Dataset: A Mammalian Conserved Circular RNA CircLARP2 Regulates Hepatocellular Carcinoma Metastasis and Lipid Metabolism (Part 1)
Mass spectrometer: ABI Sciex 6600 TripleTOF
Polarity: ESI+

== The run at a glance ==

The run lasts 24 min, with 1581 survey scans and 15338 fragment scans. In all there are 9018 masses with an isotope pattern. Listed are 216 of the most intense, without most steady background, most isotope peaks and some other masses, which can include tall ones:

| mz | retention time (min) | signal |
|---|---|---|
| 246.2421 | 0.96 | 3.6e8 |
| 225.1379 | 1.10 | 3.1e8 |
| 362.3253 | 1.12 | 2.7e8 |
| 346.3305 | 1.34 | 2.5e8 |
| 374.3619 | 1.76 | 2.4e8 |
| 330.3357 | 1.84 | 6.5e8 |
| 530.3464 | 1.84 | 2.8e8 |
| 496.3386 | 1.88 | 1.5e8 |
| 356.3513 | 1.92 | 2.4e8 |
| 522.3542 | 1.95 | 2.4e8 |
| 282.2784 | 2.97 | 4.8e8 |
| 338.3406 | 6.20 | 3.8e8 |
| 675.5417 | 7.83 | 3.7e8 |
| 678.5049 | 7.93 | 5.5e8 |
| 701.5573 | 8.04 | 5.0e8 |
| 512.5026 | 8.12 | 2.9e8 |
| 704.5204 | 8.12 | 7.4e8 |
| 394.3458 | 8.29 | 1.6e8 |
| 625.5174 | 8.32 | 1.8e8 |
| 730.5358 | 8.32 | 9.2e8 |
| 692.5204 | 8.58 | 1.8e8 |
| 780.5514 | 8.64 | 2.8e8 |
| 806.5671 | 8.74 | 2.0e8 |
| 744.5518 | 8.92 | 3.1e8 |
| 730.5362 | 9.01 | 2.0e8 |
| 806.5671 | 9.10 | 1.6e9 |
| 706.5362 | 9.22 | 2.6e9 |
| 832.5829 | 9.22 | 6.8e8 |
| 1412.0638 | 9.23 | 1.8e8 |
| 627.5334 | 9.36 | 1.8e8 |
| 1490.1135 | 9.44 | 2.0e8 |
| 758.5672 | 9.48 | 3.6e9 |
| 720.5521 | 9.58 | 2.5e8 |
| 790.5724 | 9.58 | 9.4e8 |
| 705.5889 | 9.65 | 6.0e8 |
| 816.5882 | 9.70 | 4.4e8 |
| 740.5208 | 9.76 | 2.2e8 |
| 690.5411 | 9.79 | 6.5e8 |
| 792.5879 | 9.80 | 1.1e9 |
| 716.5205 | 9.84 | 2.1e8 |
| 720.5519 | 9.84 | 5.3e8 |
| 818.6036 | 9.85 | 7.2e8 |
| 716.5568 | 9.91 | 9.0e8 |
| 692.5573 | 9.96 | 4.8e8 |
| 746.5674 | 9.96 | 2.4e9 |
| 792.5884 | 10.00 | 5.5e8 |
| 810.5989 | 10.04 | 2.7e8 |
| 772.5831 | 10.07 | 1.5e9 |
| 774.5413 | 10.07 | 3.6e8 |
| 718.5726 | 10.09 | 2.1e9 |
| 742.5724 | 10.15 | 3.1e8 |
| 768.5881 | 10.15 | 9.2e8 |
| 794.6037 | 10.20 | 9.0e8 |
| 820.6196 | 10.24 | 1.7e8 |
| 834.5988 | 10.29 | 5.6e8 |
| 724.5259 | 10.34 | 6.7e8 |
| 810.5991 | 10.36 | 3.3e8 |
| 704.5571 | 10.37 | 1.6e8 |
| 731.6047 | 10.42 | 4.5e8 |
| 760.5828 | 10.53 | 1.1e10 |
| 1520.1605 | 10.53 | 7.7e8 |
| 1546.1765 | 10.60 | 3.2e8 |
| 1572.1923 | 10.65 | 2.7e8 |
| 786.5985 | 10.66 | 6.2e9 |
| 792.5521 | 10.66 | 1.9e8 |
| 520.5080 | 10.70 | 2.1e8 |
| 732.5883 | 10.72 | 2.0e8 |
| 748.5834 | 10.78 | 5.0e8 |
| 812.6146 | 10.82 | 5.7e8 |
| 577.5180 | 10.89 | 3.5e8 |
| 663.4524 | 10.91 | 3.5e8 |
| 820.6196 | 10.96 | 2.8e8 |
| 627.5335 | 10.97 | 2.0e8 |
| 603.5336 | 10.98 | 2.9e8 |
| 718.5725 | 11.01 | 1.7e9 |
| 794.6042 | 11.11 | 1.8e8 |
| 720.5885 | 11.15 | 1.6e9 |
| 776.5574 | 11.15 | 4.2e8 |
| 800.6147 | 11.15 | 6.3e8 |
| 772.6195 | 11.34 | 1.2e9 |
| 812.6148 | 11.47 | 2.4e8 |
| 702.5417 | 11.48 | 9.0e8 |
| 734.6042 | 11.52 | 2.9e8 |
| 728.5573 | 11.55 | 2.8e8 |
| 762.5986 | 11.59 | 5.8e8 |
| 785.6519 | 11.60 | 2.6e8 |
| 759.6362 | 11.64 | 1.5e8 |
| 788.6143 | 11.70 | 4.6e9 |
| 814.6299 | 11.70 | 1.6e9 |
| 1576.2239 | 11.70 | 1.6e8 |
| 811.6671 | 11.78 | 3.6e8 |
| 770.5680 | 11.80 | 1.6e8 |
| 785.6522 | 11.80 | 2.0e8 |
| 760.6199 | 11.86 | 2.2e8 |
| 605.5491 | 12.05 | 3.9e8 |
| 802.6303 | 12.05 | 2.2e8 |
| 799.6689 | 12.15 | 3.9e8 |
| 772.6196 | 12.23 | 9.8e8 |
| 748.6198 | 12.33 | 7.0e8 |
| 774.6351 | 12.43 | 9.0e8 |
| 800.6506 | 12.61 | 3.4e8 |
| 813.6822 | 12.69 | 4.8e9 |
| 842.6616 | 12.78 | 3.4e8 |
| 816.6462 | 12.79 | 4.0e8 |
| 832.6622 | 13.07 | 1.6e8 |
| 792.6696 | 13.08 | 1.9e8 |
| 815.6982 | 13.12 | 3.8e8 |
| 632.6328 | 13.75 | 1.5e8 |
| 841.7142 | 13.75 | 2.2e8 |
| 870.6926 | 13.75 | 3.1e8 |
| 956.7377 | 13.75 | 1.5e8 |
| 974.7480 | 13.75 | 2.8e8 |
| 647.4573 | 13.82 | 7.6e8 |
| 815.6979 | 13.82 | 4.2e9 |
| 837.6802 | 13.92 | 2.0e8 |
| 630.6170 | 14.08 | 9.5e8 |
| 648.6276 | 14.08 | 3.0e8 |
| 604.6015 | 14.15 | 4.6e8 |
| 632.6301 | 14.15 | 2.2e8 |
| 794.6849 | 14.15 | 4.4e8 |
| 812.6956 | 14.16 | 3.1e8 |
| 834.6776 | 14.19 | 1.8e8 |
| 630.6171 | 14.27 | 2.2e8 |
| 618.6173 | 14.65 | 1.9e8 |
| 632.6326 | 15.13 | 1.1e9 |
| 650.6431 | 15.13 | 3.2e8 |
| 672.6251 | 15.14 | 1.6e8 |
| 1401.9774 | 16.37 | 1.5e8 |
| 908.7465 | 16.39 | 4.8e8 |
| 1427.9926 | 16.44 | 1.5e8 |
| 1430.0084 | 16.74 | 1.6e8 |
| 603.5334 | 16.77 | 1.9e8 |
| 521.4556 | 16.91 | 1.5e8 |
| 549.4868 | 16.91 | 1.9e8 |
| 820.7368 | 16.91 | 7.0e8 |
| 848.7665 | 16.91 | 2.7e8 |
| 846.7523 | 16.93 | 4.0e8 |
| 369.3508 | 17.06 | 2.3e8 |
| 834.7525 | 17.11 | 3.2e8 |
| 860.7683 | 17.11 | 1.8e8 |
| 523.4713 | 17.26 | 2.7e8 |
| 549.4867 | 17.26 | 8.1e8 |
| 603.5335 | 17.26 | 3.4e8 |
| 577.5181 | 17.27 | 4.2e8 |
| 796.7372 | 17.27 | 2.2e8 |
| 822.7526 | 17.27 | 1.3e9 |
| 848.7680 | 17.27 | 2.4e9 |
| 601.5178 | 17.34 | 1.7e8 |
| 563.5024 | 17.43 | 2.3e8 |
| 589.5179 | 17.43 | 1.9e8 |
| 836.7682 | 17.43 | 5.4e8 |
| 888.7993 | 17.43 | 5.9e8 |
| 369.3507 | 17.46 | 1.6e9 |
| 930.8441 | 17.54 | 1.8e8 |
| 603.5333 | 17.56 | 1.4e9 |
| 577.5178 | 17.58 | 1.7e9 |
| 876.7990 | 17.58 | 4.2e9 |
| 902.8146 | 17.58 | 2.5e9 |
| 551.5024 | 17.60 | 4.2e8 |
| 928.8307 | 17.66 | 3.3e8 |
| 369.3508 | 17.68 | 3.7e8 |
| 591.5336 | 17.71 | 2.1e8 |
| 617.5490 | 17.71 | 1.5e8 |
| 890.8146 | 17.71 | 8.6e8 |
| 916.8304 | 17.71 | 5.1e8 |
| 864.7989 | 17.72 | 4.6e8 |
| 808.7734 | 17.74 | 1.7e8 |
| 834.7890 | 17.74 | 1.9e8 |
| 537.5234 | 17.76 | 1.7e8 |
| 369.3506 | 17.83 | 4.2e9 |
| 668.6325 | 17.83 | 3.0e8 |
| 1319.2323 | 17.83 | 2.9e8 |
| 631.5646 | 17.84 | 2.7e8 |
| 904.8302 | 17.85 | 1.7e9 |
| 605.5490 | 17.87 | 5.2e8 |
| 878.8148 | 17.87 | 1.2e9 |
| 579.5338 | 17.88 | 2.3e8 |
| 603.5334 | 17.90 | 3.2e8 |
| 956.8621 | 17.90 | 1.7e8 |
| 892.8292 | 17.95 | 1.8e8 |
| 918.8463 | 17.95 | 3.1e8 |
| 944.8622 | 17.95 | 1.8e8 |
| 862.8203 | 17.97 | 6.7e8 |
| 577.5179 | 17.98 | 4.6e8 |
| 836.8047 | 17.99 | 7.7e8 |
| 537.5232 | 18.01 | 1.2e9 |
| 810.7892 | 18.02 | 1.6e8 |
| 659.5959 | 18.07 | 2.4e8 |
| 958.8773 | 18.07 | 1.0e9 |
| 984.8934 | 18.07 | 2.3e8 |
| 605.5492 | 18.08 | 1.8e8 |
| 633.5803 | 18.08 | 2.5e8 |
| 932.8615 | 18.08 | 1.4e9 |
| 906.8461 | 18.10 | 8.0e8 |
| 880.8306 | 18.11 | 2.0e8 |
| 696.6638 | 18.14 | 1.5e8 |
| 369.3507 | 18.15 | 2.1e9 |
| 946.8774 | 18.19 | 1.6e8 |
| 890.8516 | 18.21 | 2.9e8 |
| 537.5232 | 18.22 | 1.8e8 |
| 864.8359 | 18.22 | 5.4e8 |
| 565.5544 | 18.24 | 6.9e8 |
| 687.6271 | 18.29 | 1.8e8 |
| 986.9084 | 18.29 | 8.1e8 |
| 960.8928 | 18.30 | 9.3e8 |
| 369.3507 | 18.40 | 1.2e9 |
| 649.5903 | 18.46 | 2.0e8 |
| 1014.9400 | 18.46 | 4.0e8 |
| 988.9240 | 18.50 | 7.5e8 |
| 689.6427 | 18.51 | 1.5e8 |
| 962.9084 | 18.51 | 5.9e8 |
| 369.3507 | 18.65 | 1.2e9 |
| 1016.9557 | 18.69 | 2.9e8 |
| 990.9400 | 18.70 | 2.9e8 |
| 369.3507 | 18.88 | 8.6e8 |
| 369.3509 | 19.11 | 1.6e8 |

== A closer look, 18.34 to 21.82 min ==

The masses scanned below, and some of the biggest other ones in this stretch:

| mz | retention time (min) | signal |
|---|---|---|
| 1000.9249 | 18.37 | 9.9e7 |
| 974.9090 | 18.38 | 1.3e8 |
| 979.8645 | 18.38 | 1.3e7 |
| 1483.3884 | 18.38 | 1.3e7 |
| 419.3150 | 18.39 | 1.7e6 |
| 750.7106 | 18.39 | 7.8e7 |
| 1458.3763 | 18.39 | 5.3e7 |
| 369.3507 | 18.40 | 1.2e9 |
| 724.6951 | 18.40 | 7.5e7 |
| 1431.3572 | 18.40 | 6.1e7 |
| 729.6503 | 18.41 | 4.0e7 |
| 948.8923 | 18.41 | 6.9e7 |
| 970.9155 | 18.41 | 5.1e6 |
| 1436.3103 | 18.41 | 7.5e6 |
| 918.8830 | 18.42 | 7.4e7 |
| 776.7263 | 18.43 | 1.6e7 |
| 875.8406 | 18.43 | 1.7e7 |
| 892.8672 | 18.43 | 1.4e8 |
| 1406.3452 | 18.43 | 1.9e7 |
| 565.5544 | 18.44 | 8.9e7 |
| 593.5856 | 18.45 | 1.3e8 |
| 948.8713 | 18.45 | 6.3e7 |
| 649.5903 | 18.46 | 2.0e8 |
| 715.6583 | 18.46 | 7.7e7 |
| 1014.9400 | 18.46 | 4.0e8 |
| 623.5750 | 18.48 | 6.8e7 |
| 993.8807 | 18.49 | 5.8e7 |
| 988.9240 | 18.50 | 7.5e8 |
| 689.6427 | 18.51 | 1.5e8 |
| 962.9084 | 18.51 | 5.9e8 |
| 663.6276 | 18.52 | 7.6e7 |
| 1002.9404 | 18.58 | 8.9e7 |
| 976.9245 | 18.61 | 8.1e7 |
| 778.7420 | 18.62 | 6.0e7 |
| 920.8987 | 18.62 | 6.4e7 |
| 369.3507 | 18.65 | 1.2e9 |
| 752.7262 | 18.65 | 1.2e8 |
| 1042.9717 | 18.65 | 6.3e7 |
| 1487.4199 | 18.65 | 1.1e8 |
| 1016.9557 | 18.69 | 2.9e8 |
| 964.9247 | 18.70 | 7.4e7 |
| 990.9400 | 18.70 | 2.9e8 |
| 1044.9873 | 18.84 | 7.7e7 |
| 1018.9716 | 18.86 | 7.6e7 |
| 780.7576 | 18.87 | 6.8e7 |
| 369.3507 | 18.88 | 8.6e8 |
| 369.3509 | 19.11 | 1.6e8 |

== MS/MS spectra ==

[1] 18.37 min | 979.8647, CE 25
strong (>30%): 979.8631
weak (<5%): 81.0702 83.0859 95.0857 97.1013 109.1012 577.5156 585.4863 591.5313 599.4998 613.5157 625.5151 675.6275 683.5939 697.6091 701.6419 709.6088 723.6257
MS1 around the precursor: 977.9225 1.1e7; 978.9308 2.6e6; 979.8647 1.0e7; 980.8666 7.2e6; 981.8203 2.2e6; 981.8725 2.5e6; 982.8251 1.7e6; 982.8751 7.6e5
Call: Likely formula C62H116O6 ([M+Na]+, ion C62H116NaO6+). Class: Glycerolipids.
Peaks: 81.0702: C6H9+ | 83.0859: C6H11+ | 95.0857: C7H11+ | 97.1013: C7H13+ | 109.1012: C8H13+ | 577.5156: C35H70NaO4+ | 591.5313: C36H72NaO4+ | 599.4998: C37H68NaO4+ | 613.5157: C38H70NaO4+ | 683.5939: C43H80NaO4+ | 697.6091: C44H82NaO4+ | 701.6419: C44H86NaO4+ | 709.6088: C45H82NaO4+ | 723.6257: C46H84NaO4+ | 979.8631: C62H116NaO6+ (precursor)

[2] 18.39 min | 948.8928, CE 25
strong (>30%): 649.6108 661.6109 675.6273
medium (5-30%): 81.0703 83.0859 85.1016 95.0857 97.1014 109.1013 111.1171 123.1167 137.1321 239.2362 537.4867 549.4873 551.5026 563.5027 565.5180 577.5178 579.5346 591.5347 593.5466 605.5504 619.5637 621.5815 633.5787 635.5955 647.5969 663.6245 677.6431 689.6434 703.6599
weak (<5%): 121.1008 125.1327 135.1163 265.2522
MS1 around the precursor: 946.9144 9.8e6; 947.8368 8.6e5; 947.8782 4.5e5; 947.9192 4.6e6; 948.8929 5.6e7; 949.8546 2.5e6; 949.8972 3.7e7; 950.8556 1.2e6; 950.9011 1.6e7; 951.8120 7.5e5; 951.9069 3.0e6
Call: Lipid: TG 57:1 (C60H114O6, [M+NH4]+). Sum composition; the individual chains are not resolved.
Peaks: 81.0703: C6H9+ | 83.0859: C6H11+ | 85.1016: C6H13+ | 95.0857: C7H11+ | 97.1014: C7H13+ | 109.1013: C8H13+ | 111.1171: C8H15+ | 123.1167: C9H15+ | 137.1321: C10H17+ | 265.2522: C18H33O+ | 537.4867: C34H65O4+ | 549.4873: C35H65O4+ | 551.5026: C35H67O4+ | 563.5027: C36H67O4+ | 565.5180: C36H69O4+ | 577.5178: C37H69O4+ | 579.5346: C37H71O4+ | 591.5347: C38H71O4+ | 605.5504: C39H73O4+ | 621.5815: C40H77O4+ | 647.5969: C42H79O4+ | 675.6273: C44H83O4+ | 677.6431: C44H85O4+ | 689.6434: C45H85O4+ | 703.6599: C46H87O4+

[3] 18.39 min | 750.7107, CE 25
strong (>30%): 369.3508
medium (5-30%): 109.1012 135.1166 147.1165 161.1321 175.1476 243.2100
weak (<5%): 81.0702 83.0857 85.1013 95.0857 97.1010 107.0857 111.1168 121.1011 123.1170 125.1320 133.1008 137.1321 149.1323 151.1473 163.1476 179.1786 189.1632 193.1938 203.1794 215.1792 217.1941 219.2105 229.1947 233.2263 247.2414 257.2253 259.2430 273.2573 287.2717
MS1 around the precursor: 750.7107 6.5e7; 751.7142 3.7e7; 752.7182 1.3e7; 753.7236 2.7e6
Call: CE 24:2, C51H88O2, [M+NH4]+; cholesteryl ester by its class-specific fragments.
Peaks: 95.0857: C7H11+ | 109.1012: C8H13+ | 135.1166: C10H15+ | 147.1165: C11H15+ | 149.1323: C11H17+ | 161.1321: C12H17+ | 175.1476: C13H19+ | 189.1632: C14H21+ | 215.1792: C16H23+ | 233.2263: C17H29+ | 243.2100: C18H27+ | 259.2430: C19H31+ | 369.3508: C27H45+

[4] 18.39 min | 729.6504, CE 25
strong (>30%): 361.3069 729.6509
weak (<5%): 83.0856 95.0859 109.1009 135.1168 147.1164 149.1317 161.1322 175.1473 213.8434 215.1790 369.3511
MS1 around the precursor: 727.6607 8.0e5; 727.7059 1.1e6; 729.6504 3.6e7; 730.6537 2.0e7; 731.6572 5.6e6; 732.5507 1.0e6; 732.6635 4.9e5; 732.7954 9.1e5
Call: A weak lead: CE 22:1, C49H86O2, [M+Na]+.
Peaks: 161.1322: C12H17+ | 361.3069: C22H42NaO2+ | 369.3511: C27H45+ | 729.6509: C49H86NaO2+ (precursor)

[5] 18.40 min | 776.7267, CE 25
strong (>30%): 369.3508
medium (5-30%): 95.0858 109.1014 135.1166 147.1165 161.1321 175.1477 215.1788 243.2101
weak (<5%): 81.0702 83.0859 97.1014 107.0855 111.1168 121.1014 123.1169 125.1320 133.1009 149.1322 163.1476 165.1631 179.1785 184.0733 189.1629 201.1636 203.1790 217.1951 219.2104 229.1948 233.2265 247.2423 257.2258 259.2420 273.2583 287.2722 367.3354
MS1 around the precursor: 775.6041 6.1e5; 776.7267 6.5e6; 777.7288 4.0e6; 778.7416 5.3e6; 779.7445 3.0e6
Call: A weak lead: CE 26:3, C53H90O2, [M+NH4]+.
Peaks: 95.0858: C7H11+ | 109.1014: C8H13+ | 135.1166: C10H15+ | 147.1165: C11H15+ | 149.1322: C11H17+ | 161.1321: C12H17+ | 175.1477: C13H19+ | 203.1790: C15H23+ | 215.1788: C16H23+ | 233.2265: C17H29+ | 243.2101: C18H27+ | 369.3508: C27H45+

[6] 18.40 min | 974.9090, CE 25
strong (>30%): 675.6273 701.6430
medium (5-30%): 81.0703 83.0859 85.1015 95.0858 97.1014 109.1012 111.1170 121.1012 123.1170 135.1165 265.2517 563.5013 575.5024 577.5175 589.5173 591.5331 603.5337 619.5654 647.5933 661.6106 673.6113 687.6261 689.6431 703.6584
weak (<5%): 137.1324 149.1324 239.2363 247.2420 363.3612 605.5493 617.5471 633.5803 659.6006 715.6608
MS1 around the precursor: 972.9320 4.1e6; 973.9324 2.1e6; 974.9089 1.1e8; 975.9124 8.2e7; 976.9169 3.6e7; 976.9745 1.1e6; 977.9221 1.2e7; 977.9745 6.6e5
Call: Comes out with scan 1, and the two masses fit one molecule, C62H116O6, as [M+Na]+ there and [M+NH4]+ here. [M+NH4]+ of TG 59:2, C62H116O6 (rule-based lipid annotation). Only the total of carbons and double bonds is known.
Peaks: 81.0703: C6H9+ | 83.0859: C6H11+ | 85.1015: C6H13+ | 95.0858: C7H11+ | 97.1014: C7H13+ | 109.1012: C8H13+ | 111.1170: C8H15+ | 121.1012: C9H13+ | 123.1170: C9H15+ | 135.1165: C10H15+ | 575.5024: C37H67O4+ | 603.5337: C39H71O4+ | 605.5493: C39H73O4+ | 619.5654: C40H75O4+ | 675.6273: C44H83O4+ | 689.6431: C45H85O4+ | 701.6430: C46H85O4+ | 703.6584: C46H87O4+

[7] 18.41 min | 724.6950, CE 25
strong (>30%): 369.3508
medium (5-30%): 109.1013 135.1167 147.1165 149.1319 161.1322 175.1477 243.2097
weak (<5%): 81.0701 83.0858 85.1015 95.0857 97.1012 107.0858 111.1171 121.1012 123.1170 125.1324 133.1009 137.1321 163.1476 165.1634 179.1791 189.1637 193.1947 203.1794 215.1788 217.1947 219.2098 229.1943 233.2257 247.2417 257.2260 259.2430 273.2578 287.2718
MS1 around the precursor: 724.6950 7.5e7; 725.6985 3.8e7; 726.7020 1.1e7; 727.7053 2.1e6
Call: Comes out with scan 4, and together they fit one molecule, C49H86O2, as [M+Na]+ there and [M+NH4]+ here. [M+NH4]+ of CE 22:1, C49H86O2 (rule-based lipid annotation).
Peaks: 95.0857: C7H11+ | 109.1013: C8H13+ | 121.1012: C9H13+ | 135.1167: C10H15+ | 147.1165: C11H15+ | 149.1319: C11H17+ | 161.1322: C12H17+ | 175.1477: C13H19+ | 233.2257: C17H29+ | 369.3508: C27H45+

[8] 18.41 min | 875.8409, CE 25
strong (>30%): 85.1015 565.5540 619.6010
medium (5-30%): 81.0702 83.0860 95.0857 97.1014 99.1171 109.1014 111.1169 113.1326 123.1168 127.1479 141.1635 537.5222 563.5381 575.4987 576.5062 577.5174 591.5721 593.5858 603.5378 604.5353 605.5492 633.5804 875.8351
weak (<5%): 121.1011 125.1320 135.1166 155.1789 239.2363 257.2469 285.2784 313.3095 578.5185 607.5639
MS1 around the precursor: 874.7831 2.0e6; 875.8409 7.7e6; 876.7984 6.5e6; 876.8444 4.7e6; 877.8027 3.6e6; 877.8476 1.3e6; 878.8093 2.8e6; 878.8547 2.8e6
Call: Ion formula probably C57H111O5+.
Peaks: 81.0702: C6H9+ | 83.0860: C6H11+ | 85.1015: C6H13+ | 95.0857: C7H11+ | 97.1014: C7H13+ | 99.1171: C7H15+ | 109.1014: C8H13+ | 111.1169: C8H15+ | 113.1326: C8H17+ | 121.1011: C9H13+ | 123.1168: C9H15+ | 127.1479: C9H19+ | 135.1166: C10H15+ | 141.1635: C10H21+ | 239.2363: C16H31O+ | 257.2469: C16H33O2+ | 313.3095: C20H41O2+ | 591.5721: C39H75O3+ | 593.5858: C39H77O3+ | 605.5492: C39H73O4+ | 619.6010: C41H79O3+ | 633.5804: C41H77O4+ | 875.8351: C57H111O5+ (precursor)

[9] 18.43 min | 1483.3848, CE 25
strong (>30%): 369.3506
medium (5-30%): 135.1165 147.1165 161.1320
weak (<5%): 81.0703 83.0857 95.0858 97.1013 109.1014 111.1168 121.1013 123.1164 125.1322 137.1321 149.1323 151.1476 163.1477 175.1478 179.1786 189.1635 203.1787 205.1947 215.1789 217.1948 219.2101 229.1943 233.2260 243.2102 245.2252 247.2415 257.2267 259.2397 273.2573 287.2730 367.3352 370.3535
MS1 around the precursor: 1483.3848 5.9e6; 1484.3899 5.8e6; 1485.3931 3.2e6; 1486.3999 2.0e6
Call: Elutes with scan 3, and the two masses fit one molecule, C51H88O2, as [M+NH4]+ there and [2M+NH4]+ here. The ion is then C102H180NO4+.

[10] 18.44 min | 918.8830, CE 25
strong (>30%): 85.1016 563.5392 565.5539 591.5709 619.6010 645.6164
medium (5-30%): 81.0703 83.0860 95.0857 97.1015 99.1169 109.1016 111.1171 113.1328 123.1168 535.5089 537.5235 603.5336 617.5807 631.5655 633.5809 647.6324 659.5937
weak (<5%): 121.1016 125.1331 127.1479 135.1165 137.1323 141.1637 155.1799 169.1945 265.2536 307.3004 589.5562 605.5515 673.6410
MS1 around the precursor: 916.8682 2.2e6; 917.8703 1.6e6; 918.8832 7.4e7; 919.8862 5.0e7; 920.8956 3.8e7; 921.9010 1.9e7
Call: Likely formula C59H112O5 ([M+NH4]+, ion C59H116NO5+).
Peaks: 81.0703: C6H9+ | 83.0860: C6H11+ | 85.1016: C6H13+ | 95.0857: C7H11+ | 97.1015: C7H13+ | 99.1169: C7H15+ | 109.1016: C8H13+ | 111.1171: C8H15+ | 113.1328: C8H17+ | 123.1168: C9H15+ | 125.1331: C9H17+ | 127.1479: C9H19+ | 137.1323: C10H17+ | 155.1799: C11H23+ | 535.5089: C35H67O3+ | 537.5235: C35H69O3+ | 563.5392: C37H71O3+ | 591.5709: C39H75O3+ | 605.5515: C39H73O4+ | 619.6010: C41H79O3+ | 633.5809: C41H77O4+ | 647.6324: C43H83O3+

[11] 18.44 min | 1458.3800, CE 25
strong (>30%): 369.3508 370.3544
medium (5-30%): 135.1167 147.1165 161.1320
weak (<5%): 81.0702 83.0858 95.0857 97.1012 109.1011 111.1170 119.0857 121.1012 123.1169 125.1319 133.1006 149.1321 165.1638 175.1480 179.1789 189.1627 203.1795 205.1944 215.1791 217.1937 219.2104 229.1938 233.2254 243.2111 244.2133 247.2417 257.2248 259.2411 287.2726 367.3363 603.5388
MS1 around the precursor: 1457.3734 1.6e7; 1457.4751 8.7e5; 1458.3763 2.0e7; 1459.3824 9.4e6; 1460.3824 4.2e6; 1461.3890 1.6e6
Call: Low-mass fragments fit 147.1165 C11H15+, 135.1167 C10H15+.

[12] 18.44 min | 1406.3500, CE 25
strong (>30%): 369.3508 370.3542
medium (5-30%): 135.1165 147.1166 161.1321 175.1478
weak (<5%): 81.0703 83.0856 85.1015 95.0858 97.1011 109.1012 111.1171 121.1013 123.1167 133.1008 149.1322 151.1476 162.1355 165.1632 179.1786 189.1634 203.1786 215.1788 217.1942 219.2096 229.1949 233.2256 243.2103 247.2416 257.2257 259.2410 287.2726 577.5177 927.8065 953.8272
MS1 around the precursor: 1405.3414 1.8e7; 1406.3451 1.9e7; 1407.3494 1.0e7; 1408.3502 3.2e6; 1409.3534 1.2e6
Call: Low-mass fragments fit 147.1166 C11H15+, 135.1165 C10H15+.

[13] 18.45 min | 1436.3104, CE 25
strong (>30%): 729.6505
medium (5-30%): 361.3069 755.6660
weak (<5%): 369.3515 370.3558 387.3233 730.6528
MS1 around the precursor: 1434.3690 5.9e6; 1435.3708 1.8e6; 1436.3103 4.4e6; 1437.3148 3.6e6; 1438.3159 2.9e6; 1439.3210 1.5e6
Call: Appears at about the same time as scan 7, and together they fit one molecule, C49H86O2, as [M+NH4]+ there and [2M+Na]+ here. So this ion is probably C98H172NaO4+.

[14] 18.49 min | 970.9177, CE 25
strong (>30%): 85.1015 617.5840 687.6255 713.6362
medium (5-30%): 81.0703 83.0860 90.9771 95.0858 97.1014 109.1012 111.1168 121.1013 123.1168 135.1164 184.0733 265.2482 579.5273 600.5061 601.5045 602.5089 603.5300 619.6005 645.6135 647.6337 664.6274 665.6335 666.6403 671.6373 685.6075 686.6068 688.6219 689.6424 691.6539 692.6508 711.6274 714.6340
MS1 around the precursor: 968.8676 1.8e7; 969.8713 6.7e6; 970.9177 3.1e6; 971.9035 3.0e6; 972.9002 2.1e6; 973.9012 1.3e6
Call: Ion formula probably C63H120NO5+. A better scan would help confirm this.

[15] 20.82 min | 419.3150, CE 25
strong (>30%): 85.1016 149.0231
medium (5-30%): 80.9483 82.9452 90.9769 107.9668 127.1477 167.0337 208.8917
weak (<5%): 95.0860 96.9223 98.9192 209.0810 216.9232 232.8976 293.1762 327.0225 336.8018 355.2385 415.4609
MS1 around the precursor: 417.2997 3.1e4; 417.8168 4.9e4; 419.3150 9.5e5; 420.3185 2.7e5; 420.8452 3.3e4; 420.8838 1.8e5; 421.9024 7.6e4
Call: [M+H]+ of C26H42O4; a weak lead is Diisononyl phthalate, CC(C)CCCCCCOC(=O)c1ccccc1C(=O)OCCCCCCC(C)C or something close to it. Class: Benzene and substituted derivatives.
Peaks: 85.1016: C6H13+ | 127.1477: C9H19+ | 149.0231: C8H5O3+ | 167.0337: C8H7O4+

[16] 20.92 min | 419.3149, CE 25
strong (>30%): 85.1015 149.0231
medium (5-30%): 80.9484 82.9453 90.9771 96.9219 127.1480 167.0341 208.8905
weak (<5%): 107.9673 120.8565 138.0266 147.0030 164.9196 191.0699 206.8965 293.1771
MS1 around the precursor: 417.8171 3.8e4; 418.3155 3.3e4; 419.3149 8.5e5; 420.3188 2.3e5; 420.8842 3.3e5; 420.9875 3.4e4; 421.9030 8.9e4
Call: [M+H]+ of C26H42O4; a weak lead is Diisononyl phthalate, CC(C)CCCCCCOC(=O)c1ccccc1C(=O)OCCCCCCC(C)C or something close to it. Class: Benzene and substituted derivatives.
Peaks: 85.1015: C6H13+ | 127.1480: C9H19+ | 149.0231: C8H5O3+ | 167.0341: C8H7O4+

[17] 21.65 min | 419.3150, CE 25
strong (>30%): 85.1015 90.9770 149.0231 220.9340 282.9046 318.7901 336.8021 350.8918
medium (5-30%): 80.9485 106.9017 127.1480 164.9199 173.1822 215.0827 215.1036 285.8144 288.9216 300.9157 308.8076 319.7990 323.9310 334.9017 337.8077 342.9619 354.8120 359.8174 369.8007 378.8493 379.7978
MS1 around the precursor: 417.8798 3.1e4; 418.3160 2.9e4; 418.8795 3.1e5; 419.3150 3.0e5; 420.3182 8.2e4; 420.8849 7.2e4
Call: Likely formula C26H42O4 ([M+H]+, ion C26H43O4+). Much of the strong signal is not assigned to this ion. The spectrum may be mixed.

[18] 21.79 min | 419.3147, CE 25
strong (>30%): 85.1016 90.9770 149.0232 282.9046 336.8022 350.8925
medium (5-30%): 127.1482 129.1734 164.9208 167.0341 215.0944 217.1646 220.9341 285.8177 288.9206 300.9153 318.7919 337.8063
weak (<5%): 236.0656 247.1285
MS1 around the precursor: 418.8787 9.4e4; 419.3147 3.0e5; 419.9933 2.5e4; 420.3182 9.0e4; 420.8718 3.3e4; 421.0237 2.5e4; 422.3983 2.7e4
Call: Likely formula C26H42O4 ([M+H]+, ion C26H43O4+). Much of the strong signal is not assigned to this ion.

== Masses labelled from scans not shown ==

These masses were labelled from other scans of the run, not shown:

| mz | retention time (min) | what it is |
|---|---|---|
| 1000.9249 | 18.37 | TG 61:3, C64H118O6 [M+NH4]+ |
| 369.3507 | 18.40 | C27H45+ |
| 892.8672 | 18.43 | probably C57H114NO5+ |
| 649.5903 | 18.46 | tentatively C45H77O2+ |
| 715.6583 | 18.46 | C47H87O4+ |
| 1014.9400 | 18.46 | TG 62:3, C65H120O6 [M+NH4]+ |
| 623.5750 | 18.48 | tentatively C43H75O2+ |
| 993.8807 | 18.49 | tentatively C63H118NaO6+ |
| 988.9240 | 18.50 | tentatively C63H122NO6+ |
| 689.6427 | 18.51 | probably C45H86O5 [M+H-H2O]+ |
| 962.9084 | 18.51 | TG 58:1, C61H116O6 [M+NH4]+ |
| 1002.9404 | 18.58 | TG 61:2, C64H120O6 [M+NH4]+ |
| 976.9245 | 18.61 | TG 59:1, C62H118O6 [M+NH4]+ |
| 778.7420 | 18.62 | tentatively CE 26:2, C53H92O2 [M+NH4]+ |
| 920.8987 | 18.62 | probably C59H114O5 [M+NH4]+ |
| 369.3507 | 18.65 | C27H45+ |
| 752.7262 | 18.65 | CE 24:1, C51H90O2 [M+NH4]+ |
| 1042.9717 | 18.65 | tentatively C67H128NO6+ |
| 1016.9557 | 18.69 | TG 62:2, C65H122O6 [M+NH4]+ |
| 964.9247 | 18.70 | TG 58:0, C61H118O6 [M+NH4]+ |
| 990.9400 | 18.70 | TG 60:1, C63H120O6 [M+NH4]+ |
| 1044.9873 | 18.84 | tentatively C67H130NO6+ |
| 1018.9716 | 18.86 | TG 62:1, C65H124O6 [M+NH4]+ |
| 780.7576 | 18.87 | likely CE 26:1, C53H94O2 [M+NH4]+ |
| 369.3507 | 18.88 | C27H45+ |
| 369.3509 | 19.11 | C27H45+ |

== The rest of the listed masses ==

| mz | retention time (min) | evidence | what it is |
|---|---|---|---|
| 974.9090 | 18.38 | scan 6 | TG 59:2, C62H116O6 [M+NH4]+ |
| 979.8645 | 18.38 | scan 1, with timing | probably [M+Na]+ of the molecule that gives 974.9090 (TG 59:2) |
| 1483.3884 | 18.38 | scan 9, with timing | probably [2M+NH4]+ of the molecule that gives 750.7106 (CE 24:2) |
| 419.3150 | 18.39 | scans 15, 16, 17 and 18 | tentatively Diisononyl phthalate or an isomer, C26H42O4 [M+H]+, usually a lab contaminant |
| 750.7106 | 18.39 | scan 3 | CE 24:2, C51H88O2 [M+NH4]+ |
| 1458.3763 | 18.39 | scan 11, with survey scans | probably an isotope peak of 1457.3729 |
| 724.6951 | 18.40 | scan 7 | CE 22:1, C49H86O2 [M+NH4]+ |
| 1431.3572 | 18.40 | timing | probably [2M+NH4]+ of the molecule that gives 724.6951 (CE 22:1) |
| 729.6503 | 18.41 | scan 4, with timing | probably [M+Na]+ of the molecule that gives 724.6951 (CE 22:1) |
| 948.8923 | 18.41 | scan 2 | TG 57:1, C60H114O6 [M+NH4]+ |
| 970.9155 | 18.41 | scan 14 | tentatively C63H120NO5+ |
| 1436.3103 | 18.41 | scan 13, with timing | probably [2M+Na]+ of the molecule that gives 724.6951 (CE 22:1) |
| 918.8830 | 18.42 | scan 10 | probably C59H112O5 [M+NH4]+ |
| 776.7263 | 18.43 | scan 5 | tentatively CE 26:3, C53H90O2 [M+NH4]+ |
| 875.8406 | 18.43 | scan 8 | tentatively C57H111O5+ |
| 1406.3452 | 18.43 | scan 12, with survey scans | probably an isotope peak of 1405.3414 |
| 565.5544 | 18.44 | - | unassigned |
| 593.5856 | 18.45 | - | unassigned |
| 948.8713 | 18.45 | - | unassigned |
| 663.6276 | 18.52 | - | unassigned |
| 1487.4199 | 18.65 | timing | probably [2M+NH4]+ of the molecule that gives 752.7262 (CE 24:1) |

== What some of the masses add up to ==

- At 18.38 min, 2 masses probably come from one molecule, TG 59:2 (C62H116O6): 974.9090 [M+NH4]+ and 979.8645 [M+Na]+.
- At 18.39 min, 2 masses probably come from one molecule, CE 24:2 (C51H88O2): 750.7106 [M+NH4]+ and 1483.3884 [2M+NH4]+.
- At 18.40 min, 4 masses probably come from one molecule, CE 22:1 (C49H86O2): 724.6951 [M+NH4]+, 729.6503 [M+Na]+, 1436.3103 [2M+Na]+ and 1431.3572 [2M+NH4]+.
- At 18.65 min, 2 masses probably come from one molecule, CE 24:1 (C51H90O2): 752.7262 [M+NH4]+ and 1487.4199 [2M+NH4]+.